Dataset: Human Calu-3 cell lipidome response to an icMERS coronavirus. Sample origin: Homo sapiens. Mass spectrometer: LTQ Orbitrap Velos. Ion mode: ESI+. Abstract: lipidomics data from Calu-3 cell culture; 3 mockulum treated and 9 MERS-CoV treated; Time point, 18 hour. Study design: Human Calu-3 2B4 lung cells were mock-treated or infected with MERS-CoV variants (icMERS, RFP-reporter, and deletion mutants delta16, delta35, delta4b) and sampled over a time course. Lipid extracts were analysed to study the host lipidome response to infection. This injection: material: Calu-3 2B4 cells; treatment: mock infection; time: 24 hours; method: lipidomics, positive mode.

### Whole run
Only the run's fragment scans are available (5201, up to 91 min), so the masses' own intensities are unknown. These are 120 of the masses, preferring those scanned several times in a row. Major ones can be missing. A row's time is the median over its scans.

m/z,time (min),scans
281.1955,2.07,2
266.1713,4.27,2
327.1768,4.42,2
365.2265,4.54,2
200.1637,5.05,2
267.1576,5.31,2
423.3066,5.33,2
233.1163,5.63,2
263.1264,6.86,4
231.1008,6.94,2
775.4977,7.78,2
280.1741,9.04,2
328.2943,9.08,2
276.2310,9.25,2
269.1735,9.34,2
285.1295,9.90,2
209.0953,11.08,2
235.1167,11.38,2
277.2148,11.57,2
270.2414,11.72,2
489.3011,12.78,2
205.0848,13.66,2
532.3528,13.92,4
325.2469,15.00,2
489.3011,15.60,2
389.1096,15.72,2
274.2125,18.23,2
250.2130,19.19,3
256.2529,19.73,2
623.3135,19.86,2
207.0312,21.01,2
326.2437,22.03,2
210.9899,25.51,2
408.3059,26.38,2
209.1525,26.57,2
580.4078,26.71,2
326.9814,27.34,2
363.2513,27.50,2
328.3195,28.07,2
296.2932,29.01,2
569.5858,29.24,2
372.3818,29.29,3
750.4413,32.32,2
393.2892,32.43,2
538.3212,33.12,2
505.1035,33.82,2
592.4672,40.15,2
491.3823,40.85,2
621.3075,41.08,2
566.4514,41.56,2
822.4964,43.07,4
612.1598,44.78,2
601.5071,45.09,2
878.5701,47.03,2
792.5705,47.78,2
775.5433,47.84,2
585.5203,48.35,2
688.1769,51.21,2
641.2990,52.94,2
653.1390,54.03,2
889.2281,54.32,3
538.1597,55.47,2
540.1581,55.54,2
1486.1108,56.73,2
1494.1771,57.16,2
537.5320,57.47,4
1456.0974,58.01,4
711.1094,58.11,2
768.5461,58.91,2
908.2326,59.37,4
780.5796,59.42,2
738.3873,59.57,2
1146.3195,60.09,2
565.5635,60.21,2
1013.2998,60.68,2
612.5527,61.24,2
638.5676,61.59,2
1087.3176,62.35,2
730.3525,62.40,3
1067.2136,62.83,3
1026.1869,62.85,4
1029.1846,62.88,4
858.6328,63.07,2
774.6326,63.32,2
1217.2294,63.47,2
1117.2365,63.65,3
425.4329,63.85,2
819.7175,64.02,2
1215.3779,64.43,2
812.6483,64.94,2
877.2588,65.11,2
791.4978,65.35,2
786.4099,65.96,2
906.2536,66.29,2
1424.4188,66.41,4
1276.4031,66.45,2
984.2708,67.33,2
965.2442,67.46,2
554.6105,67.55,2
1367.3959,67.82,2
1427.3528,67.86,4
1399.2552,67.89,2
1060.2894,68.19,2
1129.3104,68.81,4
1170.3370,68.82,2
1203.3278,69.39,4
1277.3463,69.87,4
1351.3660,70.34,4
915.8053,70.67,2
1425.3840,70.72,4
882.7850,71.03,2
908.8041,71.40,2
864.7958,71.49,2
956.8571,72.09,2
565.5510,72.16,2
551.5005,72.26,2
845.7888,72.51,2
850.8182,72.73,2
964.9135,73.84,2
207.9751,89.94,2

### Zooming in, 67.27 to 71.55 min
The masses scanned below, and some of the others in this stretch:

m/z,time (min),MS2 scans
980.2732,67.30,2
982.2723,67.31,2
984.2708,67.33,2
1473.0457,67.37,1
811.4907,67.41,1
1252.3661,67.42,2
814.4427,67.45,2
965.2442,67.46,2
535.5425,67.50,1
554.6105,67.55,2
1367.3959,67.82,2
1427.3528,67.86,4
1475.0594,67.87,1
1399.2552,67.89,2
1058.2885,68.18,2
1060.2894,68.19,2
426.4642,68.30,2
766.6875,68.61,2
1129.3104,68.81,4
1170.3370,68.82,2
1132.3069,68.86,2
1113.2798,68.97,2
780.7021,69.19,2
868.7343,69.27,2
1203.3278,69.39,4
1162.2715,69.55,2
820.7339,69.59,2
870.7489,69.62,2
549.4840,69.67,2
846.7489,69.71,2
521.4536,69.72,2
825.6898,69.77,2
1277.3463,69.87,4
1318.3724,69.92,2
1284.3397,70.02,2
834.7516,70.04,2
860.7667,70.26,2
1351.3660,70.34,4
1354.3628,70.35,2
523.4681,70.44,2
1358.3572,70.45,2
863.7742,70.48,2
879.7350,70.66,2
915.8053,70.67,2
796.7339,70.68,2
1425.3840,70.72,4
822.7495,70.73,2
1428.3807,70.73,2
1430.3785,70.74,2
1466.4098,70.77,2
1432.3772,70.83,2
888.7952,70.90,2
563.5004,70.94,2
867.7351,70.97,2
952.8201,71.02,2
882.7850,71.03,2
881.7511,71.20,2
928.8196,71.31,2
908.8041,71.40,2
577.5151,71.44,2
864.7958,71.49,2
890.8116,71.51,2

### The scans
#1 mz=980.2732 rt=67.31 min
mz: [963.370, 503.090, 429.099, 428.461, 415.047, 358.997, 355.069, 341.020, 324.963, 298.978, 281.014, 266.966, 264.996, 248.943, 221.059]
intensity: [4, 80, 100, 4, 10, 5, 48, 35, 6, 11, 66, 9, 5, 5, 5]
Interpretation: Likely siloxane background ion. A better scan would help confirm this. Estimated probability 0.93.

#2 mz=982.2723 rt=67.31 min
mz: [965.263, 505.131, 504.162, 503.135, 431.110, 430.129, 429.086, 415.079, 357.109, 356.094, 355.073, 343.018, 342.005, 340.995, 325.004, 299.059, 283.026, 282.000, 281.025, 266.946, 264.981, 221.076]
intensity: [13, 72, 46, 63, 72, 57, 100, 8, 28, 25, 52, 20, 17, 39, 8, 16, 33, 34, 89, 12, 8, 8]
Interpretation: Likely siloxane background ion. A better scan would help confirm this. Estimated probability 0.93.

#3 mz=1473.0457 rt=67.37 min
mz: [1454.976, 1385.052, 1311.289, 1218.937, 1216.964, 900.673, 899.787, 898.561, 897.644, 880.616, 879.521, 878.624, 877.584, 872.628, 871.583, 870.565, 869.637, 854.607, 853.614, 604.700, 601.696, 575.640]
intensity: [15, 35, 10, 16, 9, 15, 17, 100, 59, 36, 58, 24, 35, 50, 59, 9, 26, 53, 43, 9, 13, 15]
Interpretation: Tentative composition C81H152NO17P2+. Much of the strong signal is not assigned to this ion.

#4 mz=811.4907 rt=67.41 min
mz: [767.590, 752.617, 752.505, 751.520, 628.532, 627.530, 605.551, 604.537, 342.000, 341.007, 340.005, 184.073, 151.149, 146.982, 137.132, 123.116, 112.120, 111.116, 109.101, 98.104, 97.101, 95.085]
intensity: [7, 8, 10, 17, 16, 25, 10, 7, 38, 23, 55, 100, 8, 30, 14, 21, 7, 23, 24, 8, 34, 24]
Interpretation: Small ions: 151.149 C11H19+, 137.132 C10H17+, 123.116 C9H15+, 111.116 C8H15+, 109.101 C8H13+, 97.101 C7H13+, 95.085 C7H11+.

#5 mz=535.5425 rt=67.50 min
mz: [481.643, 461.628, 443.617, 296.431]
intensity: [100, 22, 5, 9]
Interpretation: Likely inorganic or metal-containing ion. A better scan would help confirm this. Estimated probability 0.76.

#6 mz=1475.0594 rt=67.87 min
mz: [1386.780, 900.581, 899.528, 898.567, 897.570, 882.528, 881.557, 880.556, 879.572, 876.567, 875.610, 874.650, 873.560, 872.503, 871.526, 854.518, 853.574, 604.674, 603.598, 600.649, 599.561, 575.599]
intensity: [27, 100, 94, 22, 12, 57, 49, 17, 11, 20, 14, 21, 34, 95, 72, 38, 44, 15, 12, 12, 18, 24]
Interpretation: Tentative composition C81H154NO17P2+. Much of the strong signal is not assigned to this ion.

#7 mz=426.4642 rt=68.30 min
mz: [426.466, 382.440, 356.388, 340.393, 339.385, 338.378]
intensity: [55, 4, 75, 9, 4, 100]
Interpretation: Ion formula C28H60NO+; adduct and structure open. Estimated probability 0.98.
Peak formulas, by exact mass:
338.378: C23H48N+ loss of C5H12O
340.393: C23H50N+ loss of C5H10O
356.388: C23H50NO+ loss of C5H10
426.466: C28H60NO+ precursor

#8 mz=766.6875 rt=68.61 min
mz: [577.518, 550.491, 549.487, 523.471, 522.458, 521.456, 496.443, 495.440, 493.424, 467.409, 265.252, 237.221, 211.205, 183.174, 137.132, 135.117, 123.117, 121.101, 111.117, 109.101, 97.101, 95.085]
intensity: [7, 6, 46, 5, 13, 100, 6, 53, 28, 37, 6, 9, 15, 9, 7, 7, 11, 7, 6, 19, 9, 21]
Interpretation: Level 3: TG 44:1 | C47H88O6 | [M+NH4]+.
Peak formulas, by exact mass:
95.085: C7H11+
97.101: C7H13+
109.101: C8H13+
111.117: C8H15+
121.101: C9H13+
123.117: C9H15+
135.117: C10H15+
137.132: C10H17+
183.174: C12H23O+
211.205: C14H27O+
237.221: C16H29O+
265.252: C18H33O+
467.409: C29H55O4+
493.424: C31H57O4+
495.440: C31H59O4+
521.456: C33H61O4+
523.471: C33H63O4+
549.487: C35H65O4+
577.518: C37H69O4+

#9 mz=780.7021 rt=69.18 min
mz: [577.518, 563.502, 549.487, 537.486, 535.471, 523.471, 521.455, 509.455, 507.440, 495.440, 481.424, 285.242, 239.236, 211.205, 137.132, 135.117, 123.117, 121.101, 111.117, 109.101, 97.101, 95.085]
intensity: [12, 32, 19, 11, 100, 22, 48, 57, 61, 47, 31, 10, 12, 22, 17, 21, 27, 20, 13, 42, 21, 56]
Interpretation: [M+NH4]+ of TG 45:1, C48H90O6 (rule-based lipid annotation).
Peak formulas, by exact mass:
95.085: C7H11+
97.101: C7H13+
109.101: C8H13+
111.117: C8H15+
121.101: C9H13+
123.117: C9H15+
135.117: C10H15+
137.132: C10H17+
211.205: C14H27O+
239.236: C16H31O+
285.242: C17H33O3+
481.424: C30H57O4+
495.440: C31H59O4+
507.440: C32H59O4+
509.455: C32H61O4+
521.455: C33H61O4+
523.471: C33H63O4+
535.471: C34H63O4+
537.486: C34H65O4+
549.487: C35H65O4+
563.502: C36H67O4+
577.518: C37H69O4+

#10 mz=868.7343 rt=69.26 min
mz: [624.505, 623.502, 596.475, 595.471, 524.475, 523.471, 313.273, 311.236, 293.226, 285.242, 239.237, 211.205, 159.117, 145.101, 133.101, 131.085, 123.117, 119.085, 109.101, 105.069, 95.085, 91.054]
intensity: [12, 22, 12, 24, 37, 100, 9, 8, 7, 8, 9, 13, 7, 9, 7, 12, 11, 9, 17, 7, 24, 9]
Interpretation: [M+NH4]+ of TG 52:6, C55H94O6 (rule-based lipid annotation).
Peak formulas, by exact mass:
91.054: C7H7+
95.085: C7H11+
105.069: C8H9+
109.101: C8H13+
119.085: C9H11+
123.117: C9H15+
131.085: C10H11+
133.101: C10H13+
145.101: C11H13+
159.117: C12H15+
211.205: C14H27O+
239.237: C16H31O+
285.242: C17H33O3+
293.226: C22H29+
311.236: C22H31O+
313.273: C19H37O3+
523.471: C33H63O4+
595.471: C39H63O4+
623.502: C41H67O4+

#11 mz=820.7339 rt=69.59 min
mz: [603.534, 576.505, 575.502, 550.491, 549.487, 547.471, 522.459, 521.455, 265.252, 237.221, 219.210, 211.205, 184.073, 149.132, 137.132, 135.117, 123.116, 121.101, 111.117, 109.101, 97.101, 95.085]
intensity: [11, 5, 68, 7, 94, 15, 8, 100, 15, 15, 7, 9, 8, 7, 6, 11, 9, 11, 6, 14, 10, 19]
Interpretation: triacylglycerol; TG 48:2; C51H94O6; [M+NH4]+. Only the total of carbons and double bonds is known.
Peak formulas, by exact mass:
95.085: C7H11+
97.101: C7H13+
109.101: C8H13+
111.117: C8H15+
121.101: C9H13+
123.116: C9H15+
135.117: C10H15+
137.132: C10H17+
149.132: C11H17+
211.205: C14H27O+
219.210: C16H27+
237.221: C16H29O+
265.252: C18H33O+
521.455: C33H61O4+
547.471: C35H63O4+
549.487: C35H65O4+
575.502: C37H67O4+
603.534: C39H71O4+

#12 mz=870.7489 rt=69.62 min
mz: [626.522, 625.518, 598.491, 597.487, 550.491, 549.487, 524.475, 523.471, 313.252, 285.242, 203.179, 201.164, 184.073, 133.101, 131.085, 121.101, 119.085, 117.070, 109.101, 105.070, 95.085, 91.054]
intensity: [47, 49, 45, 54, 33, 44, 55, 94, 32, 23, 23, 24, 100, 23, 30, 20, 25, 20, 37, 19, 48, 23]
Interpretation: [M+NH4]+ of TG 52:5, C55H96O6 (rule-based lipid annotation).
Peak formulas, by exact mass:
91.054: C7H7+
95.085: C7H11+
105.070: C8H9+
109.101: C8H13+
117.070: C9H9+
119.085: C9H11+
121.101: C9H13+
131.085: C10H11+
133.101: C10H13+
201.164: C15H21+
203.179: C15H23+
285.242: C17H33O3+
313.252: C22H33O+
523.471: C33H63O4+
549.487: C35H65O4+
597.487: C39H65O4+
625.518: C41H69O4+

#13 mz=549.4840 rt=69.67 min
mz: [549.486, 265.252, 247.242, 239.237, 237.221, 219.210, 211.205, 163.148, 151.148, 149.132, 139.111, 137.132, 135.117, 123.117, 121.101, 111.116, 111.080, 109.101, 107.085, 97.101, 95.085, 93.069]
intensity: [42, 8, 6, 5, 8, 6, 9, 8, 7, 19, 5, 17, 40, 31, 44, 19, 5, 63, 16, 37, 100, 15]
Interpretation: Ion formula C35H65O4+; adduct and structure open. Estimated probability 0.99.
Peak formulas, by exact mass:
93.069: C7H9+
95.085: C7H11+
97.101: C7H13+
107.085: C8H11+
109.101: C8H13+
111.080: C7H11O+
111.116: C8H15+
121.101: C9H13+
123.117: C9H15+
135.117: C10H15+
137.132: C10H17+
139.111: C9H15O+
149.132: C11H17+
151.148: C11H19+
163.148: C12H19+
211.205: C14H27O+
219.210: C16H27+
237.221: C16H29O+
239.237: C16H31O+
247.242: C18H31+
265.252: C18H33O+
549.486: C35H65O4+ precursor

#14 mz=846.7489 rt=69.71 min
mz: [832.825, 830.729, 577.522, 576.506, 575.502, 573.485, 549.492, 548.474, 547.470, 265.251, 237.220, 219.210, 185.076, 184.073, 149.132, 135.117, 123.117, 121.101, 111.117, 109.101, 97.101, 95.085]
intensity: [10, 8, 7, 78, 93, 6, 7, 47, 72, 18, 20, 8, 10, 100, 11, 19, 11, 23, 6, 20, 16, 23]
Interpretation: triacylglycerol; TG 50:3; C53H96O6; [M+NH4]+.
Peak formulas, by exact mass:
95.085: C7H11+
97.101: C7H13+
109.101: C8H13+
111.117: C8H15+
121.101: C9H13+
123.117: C9H15+
135.117: C10H15+
149.132: C11H17+
219.210: C16H27+
237.220: C16H29O+
265.251: C18H33O+
547.470: C35H63O4+
573.485: C37H65O4+
575.502: C37H67O4+

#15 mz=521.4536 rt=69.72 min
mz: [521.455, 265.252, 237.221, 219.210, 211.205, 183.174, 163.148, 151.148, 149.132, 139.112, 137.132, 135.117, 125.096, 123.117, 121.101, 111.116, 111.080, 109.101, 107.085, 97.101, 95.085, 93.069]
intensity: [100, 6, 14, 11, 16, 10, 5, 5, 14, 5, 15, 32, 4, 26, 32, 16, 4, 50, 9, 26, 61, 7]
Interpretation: Ion formula C33H61O4+; adduct and structure open. Estimated probability 1.00. Likely class: Glycerolipids.
Peak formulas, by exact mass:
93.069: C7H9+
95.085: C7H11+
97.101: C7H13+
107.085: C8H11+
109.101: C8H13+
111.080: C7H11O+
111.116: C8H15+
121.101: C9H13+
123.117: C9H15+
125.096: C8H13O+
135.117: C10H15+
137.132: C10H17+
139.112: C9H15O+
149.132: C11H17+
151.148: C11H19+
163.148: C12H19+
183.174: C12H23O+
211.205: C14H27O+
219.210: C16H27+
237.221: C16H29O+
265.252: C18H33O+
521.455: C33H61O4+ precursor

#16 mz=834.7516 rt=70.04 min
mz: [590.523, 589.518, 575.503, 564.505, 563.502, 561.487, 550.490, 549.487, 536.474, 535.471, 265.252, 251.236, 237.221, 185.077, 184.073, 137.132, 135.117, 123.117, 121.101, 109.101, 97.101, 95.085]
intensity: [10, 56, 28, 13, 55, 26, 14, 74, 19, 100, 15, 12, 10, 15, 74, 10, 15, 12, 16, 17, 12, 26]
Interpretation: triacylglycerol; TG 49:2; C52H96O6; [M+NH4]+.
Peak formulas, by exact mass:
95.085: C7H11+
97.101: C7H13+
109.101: C8H13+
121.101: C9H13+
123.117: C9H15+
135.117: C10H15+
137.132: C10H17+
237.221: C16H29O+
251.236: C17H31O+
265.252: C18H33O+
535.471: C34H63O4+
549.487: C35H65O4+
561.487: C36H65O4+
563.502: C36H67O4+
575.503: C37H67O4+
589.518: C38H69O4+

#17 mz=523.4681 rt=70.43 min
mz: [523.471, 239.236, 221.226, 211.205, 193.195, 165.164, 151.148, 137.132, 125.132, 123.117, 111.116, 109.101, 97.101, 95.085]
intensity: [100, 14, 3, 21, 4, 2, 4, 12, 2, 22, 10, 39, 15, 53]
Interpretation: Ion formula C33H63O4+; adduct and structure open. Estimated probability 0.96. Likely class: Glycerolipids.
Peak formulas, by exact mass:
95.085: C7H11+
97.101: C7H13+
109.101: C8H13+
111.116: C8H15+
123.117: C9H15+
125.132: C9H17+
137.132: C10H17+
151.148: C11H19+
193.195: C14H25+
211.205: C14H27O+
221.226: C16H29+
239.236: C16H31O+
523.471: C33H63O4+ precursor

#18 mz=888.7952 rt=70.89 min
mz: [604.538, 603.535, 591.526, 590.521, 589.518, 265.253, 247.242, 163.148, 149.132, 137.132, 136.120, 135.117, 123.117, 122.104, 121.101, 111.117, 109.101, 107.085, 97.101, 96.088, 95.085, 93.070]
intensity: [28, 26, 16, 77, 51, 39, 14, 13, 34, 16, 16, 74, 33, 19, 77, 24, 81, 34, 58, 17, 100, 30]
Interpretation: Level 3: TG 53:3 | C56H102O6 | [M+NH4]+.
Peak formulas, by exact mass:
93.070: C7H9+
95.085: C7H11+
97.101: C7H13+
107.085: C8H11+
109.101: C8H13+
111.117: C8H15+
121.101: C9H13+
123.117: C9H15+
135.117: C10H15+
137.132: C10H17+
149.132: C11H17+
163.148: C12H19+
247.242: C18H31+
265.253: C18H33O+
589.518: C38H69O4+
603.535: C39H71O4+

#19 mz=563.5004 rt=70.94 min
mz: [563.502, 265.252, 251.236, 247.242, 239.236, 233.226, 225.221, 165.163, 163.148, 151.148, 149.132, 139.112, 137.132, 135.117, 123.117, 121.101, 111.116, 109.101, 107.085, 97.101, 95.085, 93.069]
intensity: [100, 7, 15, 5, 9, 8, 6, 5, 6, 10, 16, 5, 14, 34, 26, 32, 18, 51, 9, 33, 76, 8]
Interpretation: Ion formula C36H67O4+; adduct and structure open. Estimated probability 0.99. Likely class: Glycerolipids.
Peak formulas, by exact mass:
93.069: C7H9+
95.085: C7H11+
97.101: C7H13+
107.085: C8H11+
109.101: C8H13+
111.116: C8H15+
121.101: C9H13+
123.117: C9H15+
135.117: C10H15+
137.132: C10H17+
139.112: C9H15O+
149.132: C11H17+
151.148: C11H19+
163.148: C12H19+
165.163: C12H21+
225.221: C15H29O+
233.226: C17H29+
239.236: C16H31O+
247.242: C18H31+
251.236: C17H31O+
265.252: C18H33O+
563.502: C36H67O4+ precursor

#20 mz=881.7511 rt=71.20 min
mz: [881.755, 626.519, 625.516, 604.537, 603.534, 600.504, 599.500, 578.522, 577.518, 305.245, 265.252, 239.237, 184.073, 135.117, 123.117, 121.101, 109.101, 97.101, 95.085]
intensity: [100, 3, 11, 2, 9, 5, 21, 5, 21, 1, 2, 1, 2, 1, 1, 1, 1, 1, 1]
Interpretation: Likely formula C55H102O6 ([M+Na]+, ion C55H102NaO6+). Estimated probability 0.94. Likely class: Glycerolipids.
Peak formulas, by exact mass:
95.085: C7H11+
109.101: C8H13+
265.252: C18H33O+
625.516: C39H70NaO4+
881.755: C55H102NaO6+ precursor

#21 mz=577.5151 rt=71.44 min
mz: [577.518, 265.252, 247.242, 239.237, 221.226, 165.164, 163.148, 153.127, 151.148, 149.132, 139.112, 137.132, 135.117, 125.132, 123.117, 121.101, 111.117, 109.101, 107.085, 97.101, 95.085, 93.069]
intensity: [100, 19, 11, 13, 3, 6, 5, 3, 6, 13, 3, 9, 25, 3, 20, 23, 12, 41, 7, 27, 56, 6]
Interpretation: Ion formula C37H69O4+; adduct and structure open. Estimated probability 1.00. Likely class: Glycerolipids.
Peak formulas, by exact mass:
93.069: C7H9+
95.085: C7H11+
97.101: C7H13+
107.085: C8H11+
109.101: C8H13+
111.117: C8H15+
121.101: C9H13+
123.117: C9H15+
125.132: C9H17+
135.117: C10H15+
137.132: C10H17+
139.112: C9H15O+
149.132: C11H17+
151.148: C11H19+
153.127: C10H17O+
163.148: C12H19+
165.164: C12H21+
221.226: C16H29+
239.237: C16H31O+
247.242: C18H31+
265.252: C18H33O+
577.518: C37H69O4+ precursor

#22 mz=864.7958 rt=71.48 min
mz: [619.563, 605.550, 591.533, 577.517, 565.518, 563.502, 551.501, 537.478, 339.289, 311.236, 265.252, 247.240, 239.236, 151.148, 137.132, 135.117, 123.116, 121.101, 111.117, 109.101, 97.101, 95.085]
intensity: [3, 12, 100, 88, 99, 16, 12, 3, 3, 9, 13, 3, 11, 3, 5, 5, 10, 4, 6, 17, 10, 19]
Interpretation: Level 3: TG 51:1 | C54H102O6 | [M+NH4]+.
Peak formulas, by exact mass:
95.085: C7H11+
97.101: C7H13+
109.101: C8H13+
111.117: C8H15+
123.116: C9H15+
135.117: C10H15+
137.132: C10H17+
239.236: C16H31O+
265.252: C18H33O+
311.236: C22H31O+
551.501: C35H67O4+
563.502: C36H67O4+
565.518: C36H69O4+
577.517: C37H69O4+
591.533: C38H71O4+
605.550: C39H73O4+

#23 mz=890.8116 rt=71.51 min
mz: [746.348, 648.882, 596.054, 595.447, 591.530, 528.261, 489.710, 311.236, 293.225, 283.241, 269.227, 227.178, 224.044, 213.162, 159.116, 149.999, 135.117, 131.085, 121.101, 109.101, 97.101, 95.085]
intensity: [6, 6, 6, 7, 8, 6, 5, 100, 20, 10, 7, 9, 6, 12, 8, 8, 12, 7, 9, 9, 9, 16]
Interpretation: Tentative composition C56H108NO6+.
Peak formulas, by exact mass:
95.085: C7H11+
97.101: C7H13+
109.101: C8H13+
121.101: C9H13+
131.085: C10H11+
135.117: C10H15+
159.116: C12H15+
227.178: C17H23+
269.227: C20H29+
283.241: C21H31+
293.225: C22H29+
311.236: C22H31O+

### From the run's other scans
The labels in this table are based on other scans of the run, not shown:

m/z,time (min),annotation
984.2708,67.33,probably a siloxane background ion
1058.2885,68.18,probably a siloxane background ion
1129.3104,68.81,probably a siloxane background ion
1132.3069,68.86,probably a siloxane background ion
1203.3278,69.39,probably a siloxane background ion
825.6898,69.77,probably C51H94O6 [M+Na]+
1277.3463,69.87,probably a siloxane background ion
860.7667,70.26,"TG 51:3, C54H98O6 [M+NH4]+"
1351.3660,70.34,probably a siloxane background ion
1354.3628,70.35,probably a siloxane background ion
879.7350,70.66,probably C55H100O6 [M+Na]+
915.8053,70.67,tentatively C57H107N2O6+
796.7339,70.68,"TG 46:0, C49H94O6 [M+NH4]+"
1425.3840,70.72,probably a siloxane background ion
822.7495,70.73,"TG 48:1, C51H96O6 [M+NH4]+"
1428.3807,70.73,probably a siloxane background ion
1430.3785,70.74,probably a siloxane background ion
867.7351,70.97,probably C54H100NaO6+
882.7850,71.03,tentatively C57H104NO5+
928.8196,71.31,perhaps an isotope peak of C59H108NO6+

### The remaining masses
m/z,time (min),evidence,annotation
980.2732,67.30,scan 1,probably a siloxane background ion
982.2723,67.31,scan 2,probably a siloxane background ion
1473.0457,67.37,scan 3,tentatively C81H152NO17P2+ (the spectrum may be mixed)
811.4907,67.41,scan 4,unassigned
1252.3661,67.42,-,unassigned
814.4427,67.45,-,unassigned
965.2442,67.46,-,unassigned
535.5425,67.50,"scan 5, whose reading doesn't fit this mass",unassigned
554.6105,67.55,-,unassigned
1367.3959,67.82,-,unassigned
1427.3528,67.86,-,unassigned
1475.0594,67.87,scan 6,tentatively C81H154NO17P2+ (the spectrum may be mixed)
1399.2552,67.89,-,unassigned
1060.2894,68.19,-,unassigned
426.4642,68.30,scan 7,C28H60NO+
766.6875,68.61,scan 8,"TG 44:1, C47H88O6 [M+NH4]+"
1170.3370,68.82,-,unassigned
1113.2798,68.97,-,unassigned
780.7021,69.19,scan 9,"TG 45:1, C48H90O6 [M+NH4]+"
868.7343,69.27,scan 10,"TG 52:6, C55H94O6 [M+NH4]+"
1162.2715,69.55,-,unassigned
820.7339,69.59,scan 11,"TG 48:2, C51H94O6 [M+NH4]+"
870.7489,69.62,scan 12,"TG 52:5, C55H96O6 [M+NH4]+"
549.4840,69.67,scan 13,C35H65O4+
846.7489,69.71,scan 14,"TG 50:3, C53H96O6 [M+NH4]+"
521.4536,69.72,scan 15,C33H61O4+
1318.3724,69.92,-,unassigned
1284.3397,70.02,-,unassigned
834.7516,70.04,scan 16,"TG 49:2, C52H96O6 [M+NH4]+"
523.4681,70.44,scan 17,C33H63O4+
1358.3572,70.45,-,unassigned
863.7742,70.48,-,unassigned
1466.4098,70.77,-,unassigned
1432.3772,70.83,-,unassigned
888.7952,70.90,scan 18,"TG 53:3, C56H102O6 [M+NH4]+"
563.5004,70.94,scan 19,C36H67O4+
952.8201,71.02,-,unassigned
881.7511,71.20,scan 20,probably C55H102O6 [M+Na]+
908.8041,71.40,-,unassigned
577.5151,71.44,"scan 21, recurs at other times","C37H69O4+ (perhaps background, or a peak's tail)"
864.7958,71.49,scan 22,"TG 51:1, C54H102O6 [M+NH4]+"
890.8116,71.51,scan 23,tentatively C56H108NO6+